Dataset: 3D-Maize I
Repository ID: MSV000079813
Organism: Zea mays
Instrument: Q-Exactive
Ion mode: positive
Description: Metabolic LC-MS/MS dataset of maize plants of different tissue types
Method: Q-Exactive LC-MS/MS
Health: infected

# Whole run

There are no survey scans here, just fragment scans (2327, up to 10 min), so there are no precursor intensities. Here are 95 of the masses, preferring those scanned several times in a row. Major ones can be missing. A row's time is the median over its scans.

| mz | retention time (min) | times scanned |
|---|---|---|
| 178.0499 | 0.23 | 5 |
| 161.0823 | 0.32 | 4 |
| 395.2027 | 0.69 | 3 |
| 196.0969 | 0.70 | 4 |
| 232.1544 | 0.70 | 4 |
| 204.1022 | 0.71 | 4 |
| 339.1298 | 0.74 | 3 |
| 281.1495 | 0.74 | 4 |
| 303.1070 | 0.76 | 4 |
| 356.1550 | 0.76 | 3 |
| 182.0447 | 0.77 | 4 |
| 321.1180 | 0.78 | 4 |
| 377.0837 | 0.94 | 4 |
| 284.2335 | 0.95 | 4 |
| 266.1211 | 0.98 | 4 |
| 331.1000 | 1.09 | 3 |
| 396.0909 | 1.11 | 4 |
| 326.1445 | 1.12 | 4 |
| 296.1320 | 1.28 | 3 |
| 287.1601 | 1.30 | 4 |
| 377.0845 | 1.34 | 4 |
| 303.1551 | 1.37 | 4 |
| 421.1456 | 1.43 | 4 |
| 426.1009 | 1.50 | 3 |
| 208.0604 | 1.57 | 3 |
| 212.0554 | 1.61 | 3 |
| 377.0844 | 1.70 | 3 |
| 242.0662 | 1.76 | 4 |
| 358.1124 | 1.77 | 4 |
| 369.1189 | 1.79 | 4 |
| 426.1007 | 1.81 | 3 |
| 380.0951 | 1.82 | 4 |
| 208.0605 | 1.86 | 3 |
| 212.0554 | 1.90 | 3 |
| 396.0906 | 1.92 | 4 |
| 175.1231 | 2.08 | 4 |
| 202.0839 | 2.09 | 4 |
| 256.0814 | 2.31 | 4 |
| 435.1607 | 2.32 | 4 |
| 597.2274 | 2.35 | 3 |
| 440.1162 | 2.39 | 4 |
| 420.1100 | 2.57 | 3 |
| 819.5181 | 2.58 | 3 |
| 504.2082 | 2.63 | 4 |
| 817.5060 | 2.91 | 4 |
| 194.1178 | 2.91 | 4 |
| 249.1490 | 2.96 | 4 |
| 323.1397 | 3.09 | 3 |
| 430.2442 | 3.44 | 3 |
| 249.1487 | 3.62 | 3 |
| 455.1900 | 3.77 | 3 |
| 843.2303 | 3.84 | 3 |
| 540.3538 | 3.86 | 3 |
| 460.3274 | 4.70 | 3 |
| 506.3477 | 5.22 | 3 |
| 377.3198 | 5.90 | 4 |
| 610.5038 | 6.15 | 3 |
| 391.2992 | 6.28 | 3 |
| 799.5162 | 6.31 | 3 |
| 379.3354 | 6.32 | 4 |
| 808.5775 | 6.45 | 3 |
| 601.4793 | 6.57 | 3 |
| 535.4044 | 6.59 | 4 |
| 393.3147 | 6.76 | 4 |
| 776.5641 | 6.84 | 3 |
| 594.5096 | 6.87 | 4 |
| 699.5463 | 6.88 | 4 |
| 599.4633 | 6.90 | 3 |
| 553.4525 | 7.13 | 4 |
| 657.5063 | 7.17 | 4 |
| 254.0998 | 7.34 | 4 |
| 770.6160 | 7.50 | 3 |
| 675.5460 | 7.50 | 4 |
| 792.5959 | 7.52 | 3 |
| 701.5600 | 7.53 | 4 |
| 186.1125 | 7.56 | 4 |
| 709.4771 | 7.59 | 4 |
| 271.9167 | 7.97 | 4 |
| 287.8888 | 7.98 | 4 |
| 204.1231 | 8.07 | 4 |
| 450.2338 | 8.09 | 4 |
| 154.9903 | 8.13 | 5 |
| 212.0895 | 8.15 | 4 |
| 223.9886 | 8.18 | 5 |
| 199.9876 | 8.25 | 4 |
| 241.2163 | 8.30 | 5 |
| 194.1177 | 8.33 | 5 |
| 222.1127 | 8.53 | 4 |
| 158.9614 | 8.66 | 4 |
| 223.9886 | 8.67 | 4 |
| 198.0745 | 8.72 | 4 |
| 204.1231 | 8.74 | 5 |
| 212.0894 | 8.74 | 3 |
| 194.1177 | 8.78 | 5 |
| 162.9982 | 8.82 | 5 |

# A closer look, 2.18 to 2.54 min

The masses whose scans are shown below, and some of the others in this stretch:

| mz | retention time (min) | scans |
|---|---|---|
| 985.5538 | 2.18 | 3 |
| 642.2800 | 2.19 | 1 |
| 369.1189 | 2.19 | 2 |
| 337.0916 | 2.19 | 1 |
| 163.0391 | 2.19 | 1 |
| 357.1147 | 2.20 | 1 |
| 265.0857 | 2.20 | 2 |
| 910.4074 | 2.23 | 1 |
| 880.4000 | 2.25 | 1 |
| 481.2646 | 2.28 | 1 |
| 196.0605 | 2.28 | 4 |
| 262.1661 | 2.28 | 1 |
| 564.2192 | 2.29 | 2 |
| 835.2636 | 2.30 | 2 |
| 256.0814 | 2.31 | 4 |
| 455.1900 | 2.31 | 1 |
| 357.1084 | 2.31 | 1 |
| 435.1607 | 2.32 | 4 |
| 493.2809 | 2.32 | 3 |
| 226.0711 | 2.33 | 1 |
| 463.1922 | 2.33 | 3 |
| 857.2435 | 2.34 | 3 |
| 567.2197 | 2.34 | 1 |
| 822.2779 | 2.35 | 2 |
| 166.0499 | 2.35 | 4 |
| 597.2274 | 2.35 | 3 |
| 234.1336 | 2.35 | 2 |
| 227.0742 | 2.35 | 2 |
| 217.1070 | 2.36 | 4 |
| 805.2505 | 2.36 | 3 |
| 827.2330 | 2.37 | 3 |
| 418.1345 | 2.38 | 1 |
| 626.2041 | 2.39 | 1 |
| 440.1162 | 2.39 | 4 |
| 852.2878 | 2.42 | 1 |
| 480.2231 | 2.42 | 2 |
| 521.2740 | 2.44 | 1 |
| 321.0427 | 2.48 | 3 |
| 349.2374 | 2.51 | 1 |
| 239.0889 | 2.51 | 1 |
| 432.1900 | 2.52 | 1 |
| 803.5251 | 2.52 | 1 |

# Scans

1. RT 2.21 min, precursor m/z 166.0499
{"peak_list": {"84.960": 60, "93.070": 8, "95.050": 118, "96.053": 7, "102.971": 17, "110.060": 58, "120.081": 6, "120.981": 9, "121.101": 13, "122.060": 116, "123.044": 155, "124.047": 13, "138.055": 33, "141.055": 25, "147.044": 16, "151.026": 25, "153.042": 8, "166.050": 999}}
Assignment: Losses from the precursor: CO to 138.055, HNCO to 123.044, CO2 to 122.060. Tentatively Coixol, COc1ccc2nc(O)oc2c1 or a related isomer (C8H7NO3, [M+H]+). Confidence 0.68. Class: Benzoxazoles.
Chance of each structure for C8H7NO3 [M+H]+:
- 0.40 Coixol, COc1ccc2nc(O)oc2c1
- 0.05 5-methoxy-3H-1,3-benzoxazol-2-one, COc1ccc2oc(=O)[nH]c2c1
- 0.55 other

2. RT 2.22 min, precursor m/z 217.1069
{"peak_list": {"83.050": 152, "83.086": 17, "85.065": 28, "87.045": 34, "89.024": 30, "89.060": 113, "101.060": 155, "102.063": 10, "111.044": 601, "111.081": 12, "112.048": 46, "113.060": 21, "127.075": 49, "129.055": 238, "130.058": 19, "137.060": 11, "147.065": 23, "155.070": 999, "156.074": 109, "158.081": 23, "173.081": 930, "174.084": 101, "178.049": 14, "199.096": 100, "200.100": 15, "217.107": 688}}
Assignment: Tentatively Lactone G (AA-DEG), O=C1CCCCC(=O)OCCOCCO1 or a related isomer (C10H16O5, [M+H]+). Confidence 0.63.
Chance of each structure for C10H16O5 [M+H]+:
- 0.31 Lactone G (AA-DEG), O=C1CCCCC(=O)OCCOCCO1
- 0.69 other

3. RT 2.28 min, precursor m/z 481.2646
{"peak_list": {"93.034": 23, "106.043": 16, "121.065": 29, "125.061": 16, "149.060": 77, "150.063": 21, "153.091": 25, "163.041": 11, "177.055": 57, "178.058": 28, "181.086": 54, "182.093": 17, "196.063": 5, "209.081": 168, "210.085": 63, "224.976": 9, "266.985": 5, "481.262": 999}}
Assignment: Fragments with one fitting formula: 121.065 C8H9O+, 93.034 C6H5O+. No formula scored well. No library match.

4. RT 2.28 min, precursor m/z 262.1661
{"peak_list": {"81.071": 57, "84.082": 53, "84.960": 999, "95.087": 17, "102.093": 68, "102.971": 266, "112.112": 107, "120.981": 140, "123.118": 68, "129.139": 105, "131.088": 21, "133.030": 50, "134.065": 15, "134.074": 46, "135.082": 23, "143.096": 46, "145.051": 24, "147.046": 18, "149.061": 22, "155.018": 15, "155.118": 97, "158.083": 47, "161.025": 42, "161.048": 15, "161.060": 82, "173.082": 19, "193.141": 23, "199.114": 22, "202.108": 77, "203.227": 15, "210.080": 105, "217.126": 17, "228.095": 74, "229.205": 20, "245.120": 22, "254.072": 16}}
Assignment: Fragments with one fitting formula: 129.139 C7H17N2+, 112.112 C7H14N+. No formula scored well. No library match.

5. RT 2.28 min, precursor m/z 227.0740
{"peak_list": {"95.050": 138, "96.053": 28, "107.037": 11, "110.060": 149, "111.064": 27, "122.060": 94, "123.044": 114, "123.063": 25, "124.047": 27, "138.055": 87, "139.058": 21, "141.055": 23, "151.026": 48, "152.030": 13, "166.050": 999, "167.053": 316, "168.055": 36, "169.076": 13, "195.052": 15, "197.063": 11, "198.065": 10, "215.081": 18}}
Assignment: [M+H]+ of C10H11NO5; best candidate, uncertain: HDMBOA, COc1ccc2c(c1)OC(O)C(=O)N2OC. The selected precursor is its M+1 isotope peak. Confidence 0.60.

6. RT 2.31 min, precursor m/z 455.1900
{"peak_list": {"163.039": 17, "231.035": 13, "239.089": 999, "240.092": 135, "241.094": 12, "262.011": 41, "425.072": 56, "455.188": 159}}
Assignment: Likely metal adduct ion. Confidence 0.53.

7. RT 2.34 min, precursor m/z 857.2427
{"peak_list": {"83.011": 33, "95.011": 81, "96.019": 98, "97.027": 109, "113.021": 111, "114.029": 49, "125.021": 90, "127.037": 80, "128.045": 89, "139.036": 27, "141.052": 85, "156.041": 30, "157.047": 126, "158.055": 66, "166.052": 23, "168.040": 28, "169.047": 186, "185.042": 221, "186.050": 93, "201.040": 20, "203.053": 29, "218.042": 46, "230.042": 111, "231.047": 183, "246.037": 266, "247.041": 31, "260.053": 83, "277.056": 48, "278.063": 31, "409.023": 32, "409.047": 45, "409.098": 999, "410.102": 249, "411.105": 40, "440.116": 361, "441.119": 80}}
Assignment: Tentative composition C34H46N2NaO22+. Confidence 0.54.

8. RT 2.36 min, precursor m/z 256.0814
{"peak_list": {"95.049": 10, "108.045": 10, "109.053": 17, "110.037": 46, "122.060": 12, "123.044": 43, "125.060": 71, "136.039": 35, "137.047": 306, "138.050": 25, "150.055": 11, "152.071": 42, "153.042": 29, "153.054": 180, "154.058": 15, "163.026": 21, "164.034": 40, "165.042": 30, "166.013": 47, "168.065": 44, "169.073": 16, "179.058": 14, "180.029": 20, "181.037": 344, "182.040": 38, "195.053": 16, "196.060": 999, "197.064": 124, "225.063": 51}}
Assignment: Likely formula C11H13NO6 ([M+H]+, ion C11H14NO6+). Confidence 0.98.

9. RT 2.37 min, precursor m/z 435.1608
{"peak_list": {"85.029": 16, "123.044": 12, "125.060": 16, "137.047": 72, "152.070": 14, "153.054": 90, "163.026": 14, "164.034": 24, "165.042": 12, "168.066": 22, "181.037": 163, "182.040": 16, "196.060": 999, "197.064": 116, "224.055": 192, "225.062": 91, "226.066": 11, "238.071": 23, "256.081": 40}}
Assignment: Likely formula C17H23NO11 ([M+NH4]+, ion C17H27N2O11+). Confidence 0.95.
Chance of each structure for C17H23NO11 [M+NH4]+:
- 0.48 HDM2BOA-glucoside, COc1ccc2c(c1OC)OC(OC1OC(CO)C(O)C(O)C1O)C(=O)N2OC
- 0.52 other

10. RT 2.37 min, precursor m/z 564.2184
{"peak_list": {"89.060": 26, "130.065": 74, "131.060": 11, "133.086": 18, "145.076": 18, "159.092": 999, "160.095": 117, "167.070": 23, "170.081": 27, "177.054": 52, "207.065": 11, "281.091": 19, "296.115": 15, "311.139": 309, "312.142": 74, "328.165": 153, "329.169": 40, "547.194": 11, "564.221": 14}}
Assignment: Fragments with one fitting formula: 159.092 C10H11N2+, 130.065 C9H8N+. Often a marker: 159.092 (tryptophan immonium); isomers are possible. No formula scored well. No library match.

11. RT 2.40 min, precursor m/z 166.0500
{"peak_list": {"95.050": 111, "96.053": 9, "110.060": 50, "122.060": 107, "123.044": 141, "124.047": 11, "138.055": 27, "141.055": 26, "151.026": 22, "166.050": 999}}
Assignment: [M+H]+ of C8H7NO3. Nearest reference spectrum Coixol, COc1ccc2[nH]c(=O)oc2c1; the fit is partial, so an isomer is as likely. Class: Organoheterocyclic compounds > Benzoxazoles.

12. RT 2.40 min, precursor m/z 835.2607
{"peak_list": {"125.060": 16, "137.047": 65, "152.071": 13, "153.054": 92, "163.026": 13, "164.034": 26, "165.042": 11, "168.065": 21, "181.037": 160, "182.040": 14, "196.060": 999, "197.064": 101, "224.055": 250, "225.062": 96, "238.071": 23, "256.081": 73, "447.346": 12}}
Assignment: Appears at about the same time as scan 9, and together they fit one molecule, C17H23NO11, as [M+NH4]+ there and [2M+H]+ here. The ion is then C34H47N2O22+.

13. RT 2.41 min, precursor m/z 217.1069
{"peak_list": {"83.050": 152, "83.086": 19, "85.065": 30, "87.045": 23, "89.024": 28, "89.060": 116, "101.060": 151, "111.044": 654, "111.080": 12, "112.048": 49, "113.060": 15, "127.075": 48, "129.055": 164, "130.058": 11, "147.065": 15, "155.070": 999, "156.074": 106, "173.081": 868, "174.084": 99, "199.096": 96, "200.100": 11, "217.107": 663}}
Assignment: Composition C10H17O5+; not identified further. Confidence 0.99.

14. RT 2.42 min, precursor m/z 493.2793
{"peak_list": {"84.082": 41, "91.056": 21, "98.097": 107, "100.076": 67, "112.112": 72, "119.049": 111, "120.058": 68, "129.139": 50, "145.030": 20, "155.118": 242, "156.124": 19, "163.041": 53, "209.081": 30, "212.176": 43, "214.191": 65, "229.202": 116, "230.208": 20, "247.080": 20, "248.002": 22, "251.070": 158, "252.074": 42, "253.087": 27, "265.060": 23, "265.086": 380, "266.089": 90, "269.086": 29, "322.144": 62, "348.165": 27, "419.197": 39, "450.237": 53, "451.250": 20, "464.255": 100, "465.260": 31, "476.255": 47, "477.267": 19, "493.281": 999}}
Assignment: Losses from the precursor: NH3 to 476.255. Likely formula C28H36N4O4 ([M+H]+, ion C28H37N4O4+). Confidence 0.92.
Chance of each structure for C28H36N4O4 [M+H]+:
- 0.27 O=C1C2c3cc(ccc3OC2c2ccc(O)cc2)C2CC(O)=NCCCN1CCCCNCCCN2
- 0.15 O=C1CC2NCCCNCCCCN(CCCN1)C(=O)C=Cc1ccc(O)c(c1)Oc1ccc2cc1
- 0.14 O=C1CC2NCCCNCCCCN(CCCN1)C(=O)C1c3c(cccc32)OC1c1ccc(O)cc1
- 0.44 other

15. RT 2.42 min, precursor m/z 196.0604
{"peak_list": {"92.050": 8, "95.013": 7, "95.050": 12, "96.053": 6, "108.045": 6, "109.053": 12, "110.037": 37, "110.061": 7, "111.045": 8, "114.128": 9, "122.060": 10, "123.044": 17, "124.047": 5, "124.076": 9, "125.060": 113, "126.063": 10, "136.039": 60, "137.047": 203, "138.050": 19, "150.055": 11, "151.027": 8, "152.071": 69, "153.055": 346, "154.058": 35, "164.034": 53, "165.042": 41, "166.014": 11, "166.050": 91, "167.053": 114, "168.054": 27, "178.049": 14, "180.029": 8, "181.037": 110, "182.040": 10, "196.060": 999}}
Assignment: Likely formula C9H9NO4 ([M+H]+, ion C9H10NO4+). Confidence 0.97.
Chance of each structure for C9H9NO4 [M+H]+:
- 0.05 5,6-dimethoxy-3H-1,3-benzoxazol-2-one, COc1cc2[nH]c(=O)oc2cc1OC
- 0.05 4,6-dimethoxy-3H-1,3-benzoxazol-2-one, COc1cc(OC)c2[nH]c(=O)oc2c1
- 0.04 2-Hydroxy-6,7-dimethoxybenzoxazole, COc1ccc2[nH]c(=O)oc2c1OC
- 0.86 other

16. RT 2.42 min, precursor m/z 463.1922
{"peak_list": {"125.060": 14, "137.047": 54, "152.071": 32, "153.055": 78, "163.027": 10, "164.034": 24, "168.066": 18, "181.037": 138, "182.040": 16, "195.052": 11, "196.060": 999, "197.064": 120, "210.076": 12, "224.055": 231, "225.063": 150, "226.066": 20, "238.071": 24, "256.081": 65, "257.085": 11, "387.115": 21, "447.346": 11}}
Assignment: Likely formula C19H27NO11 ([M+NH4]+, ion C19H31N2O11+). Confidence 0.75.

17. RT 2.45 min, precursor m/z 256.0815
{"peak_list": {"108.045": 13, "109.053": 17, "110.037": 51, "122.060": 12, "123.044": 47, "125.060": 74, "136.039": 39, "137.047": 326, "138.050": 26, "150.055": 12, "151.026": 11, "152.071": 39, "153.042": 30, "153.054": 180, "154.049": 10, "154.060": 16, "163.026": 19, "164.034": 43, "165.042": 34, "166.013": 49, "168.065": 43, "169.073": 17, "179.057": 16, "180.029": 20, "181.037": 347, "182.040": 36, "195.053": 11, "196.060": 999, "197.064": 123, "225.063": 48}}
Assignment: Likely formula C11H13NO6 ([M+H]+, ion C11H14NO6+). Confidence 0.98.

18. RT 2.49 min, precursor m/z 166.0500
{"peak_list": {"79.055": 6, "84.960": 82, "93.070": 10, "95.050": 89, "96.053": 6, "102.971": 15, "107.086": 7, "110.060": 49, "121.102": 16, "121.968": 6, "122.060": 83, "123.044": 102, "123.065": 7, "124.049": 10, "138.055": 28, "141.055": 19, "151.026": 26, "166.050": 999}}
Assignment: Losses from the precursor: CO to 138.055, HNCO to 123.044, CO2 to 122.060. Tentatively Coixol, COc1ccc2nc(O)oc2c1 or a related isomer (C8H7NO3, [M+H]+). Confidence 0.68. Class: Benzoxazoles.
Chance of each structure for C8H7NO3 [M+H]+:
- 0.40 Coixol, COc1ccc2nc(O)oc2c1
- 0.05 5-methoxy-3H-1,3-benzoxazol-2-one, COc1ccc2oc(=O)[nH]c2c1
- 0.55 other

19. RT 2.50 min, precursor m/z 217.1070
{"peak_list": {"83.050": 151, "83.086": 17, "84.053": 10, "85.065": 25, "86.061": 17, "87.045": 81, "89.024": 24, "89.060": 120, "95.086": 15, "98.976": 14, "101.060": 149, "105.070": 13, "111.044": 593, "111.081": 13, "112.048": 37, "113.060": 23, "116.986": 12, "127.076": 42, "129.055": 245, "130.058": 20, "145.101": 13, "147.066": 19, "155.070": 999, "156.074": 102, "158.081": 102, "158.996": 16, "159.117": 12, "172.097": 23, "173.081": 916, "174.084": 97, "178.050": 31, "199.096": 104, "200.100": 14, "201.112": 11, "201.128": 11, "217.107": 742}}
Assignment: Losses from the precursor: H2O to 199.096. Tentatively Lactone G (AA-DEG), O=C1CCCCC(=O)OCCOCCO1 or a related isomer (C10H16O5, [M+H]+). Confidence 0.63.
Chance of each structure for C10H16O5 [M+H]+:
- 0.31 Lactone G (AA-DEG), O=C1CCCCC(=O)OCCOCCO1
- 0.69 other

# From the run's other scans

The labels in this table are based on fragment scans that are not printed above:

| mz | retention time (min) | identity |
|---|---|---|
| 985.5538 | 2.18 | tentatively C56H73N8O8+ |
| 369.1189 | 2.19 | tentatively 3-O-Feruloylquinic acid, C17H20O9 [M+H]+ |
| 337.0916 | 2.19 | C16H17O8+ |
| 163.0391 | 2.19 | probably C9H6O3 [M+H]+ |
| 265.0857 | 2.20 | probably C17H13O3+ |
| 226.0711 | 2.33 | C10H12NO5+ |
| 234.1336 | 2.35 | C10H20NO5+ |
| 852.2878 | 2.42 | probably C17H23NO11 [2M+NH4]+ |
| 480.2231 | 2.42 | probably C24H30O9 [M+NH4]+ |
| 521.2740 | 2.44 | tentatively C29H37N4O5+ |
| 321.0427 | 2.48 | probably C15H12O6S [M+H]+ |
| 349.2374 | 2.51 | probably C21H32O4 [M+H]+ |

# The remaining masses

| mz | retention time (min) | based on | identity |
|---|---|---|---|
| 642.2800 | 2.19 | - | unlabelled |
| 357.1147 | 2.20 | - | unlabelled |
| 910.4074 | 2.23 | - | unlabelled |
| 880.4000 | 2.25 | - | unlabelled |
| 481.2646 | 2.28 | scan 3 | unlabelled |
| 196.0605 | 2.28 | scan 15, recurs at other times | probably C9H9NO4 [M+H]+ (perhaps background, or a peak's tail) |
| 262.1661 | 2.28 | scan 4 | unlabelled |
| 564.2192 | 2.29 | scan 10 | unlabelled |
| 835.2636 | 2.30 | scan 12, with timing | probably [2M+H]+ of the molecule that gives 435.1607 (C17H23NO11) |
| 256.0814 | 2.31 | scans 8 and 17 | probably C11H13NO6 [M+H]+ |
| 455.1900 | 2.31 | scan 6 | probably a metal adduct ion |
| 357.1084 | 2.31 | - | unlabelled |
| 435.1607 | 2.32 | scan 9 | probably C17H23NO11 [M+NH4]+ |
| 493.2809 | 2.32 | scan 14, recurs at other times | probably C28H36N4O4 [M+H]+ (perhaps background, or a peak's tail) |
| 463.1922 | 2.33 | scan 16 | probably C19H27NO11 [M+NH4]+ |
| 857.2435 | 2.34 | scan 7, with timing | probably [2M+Na]+ of the molecule that gives 435.1607 (C17H23NO11) |
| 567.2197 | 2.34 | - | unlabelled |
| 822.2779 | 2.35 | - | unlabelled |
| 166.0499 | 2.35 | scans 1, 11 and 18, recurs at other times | tentatively Coixol or an isomer, C8H7NO3 [M+H]+ (perhaps background, or a peak's tail) |
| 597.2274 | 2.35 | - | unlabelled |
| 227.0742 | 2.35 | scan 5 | perhaps an isotope peak of C10H12NO5+ |
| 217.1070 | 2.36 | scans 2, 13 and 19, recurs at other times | tentatively Lactone G (AA-DEG) or an isomer, C10H16O5 [M+H]+, usually a lab contaminant (perhaps background, or a peak's tail) |
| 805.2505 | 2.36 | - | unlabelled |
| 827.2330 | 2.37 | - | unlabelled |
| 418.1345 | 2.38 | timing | probably [M+H]+ of the molecule that gives 435.1607 (C17H23NO11) |
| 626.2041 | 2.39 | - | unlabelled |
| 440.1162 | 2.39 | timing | probably [M+Na]+ of the molecule that gives 435.1607 (C17H23NO11) |
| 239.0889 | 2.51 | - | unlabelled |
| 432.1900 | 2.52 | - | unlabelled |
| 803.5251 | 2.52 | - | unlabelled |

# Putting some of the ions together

- At 2.32 min, 5 masses probably come from one molecule, C17H23NO11: 435.1607 [M+NH4]+, 418.1345 [M+H]+, 440.1162 [M+Na]+, 835.2636 [2M+H]+ and 857.2435 [2M+Na]+.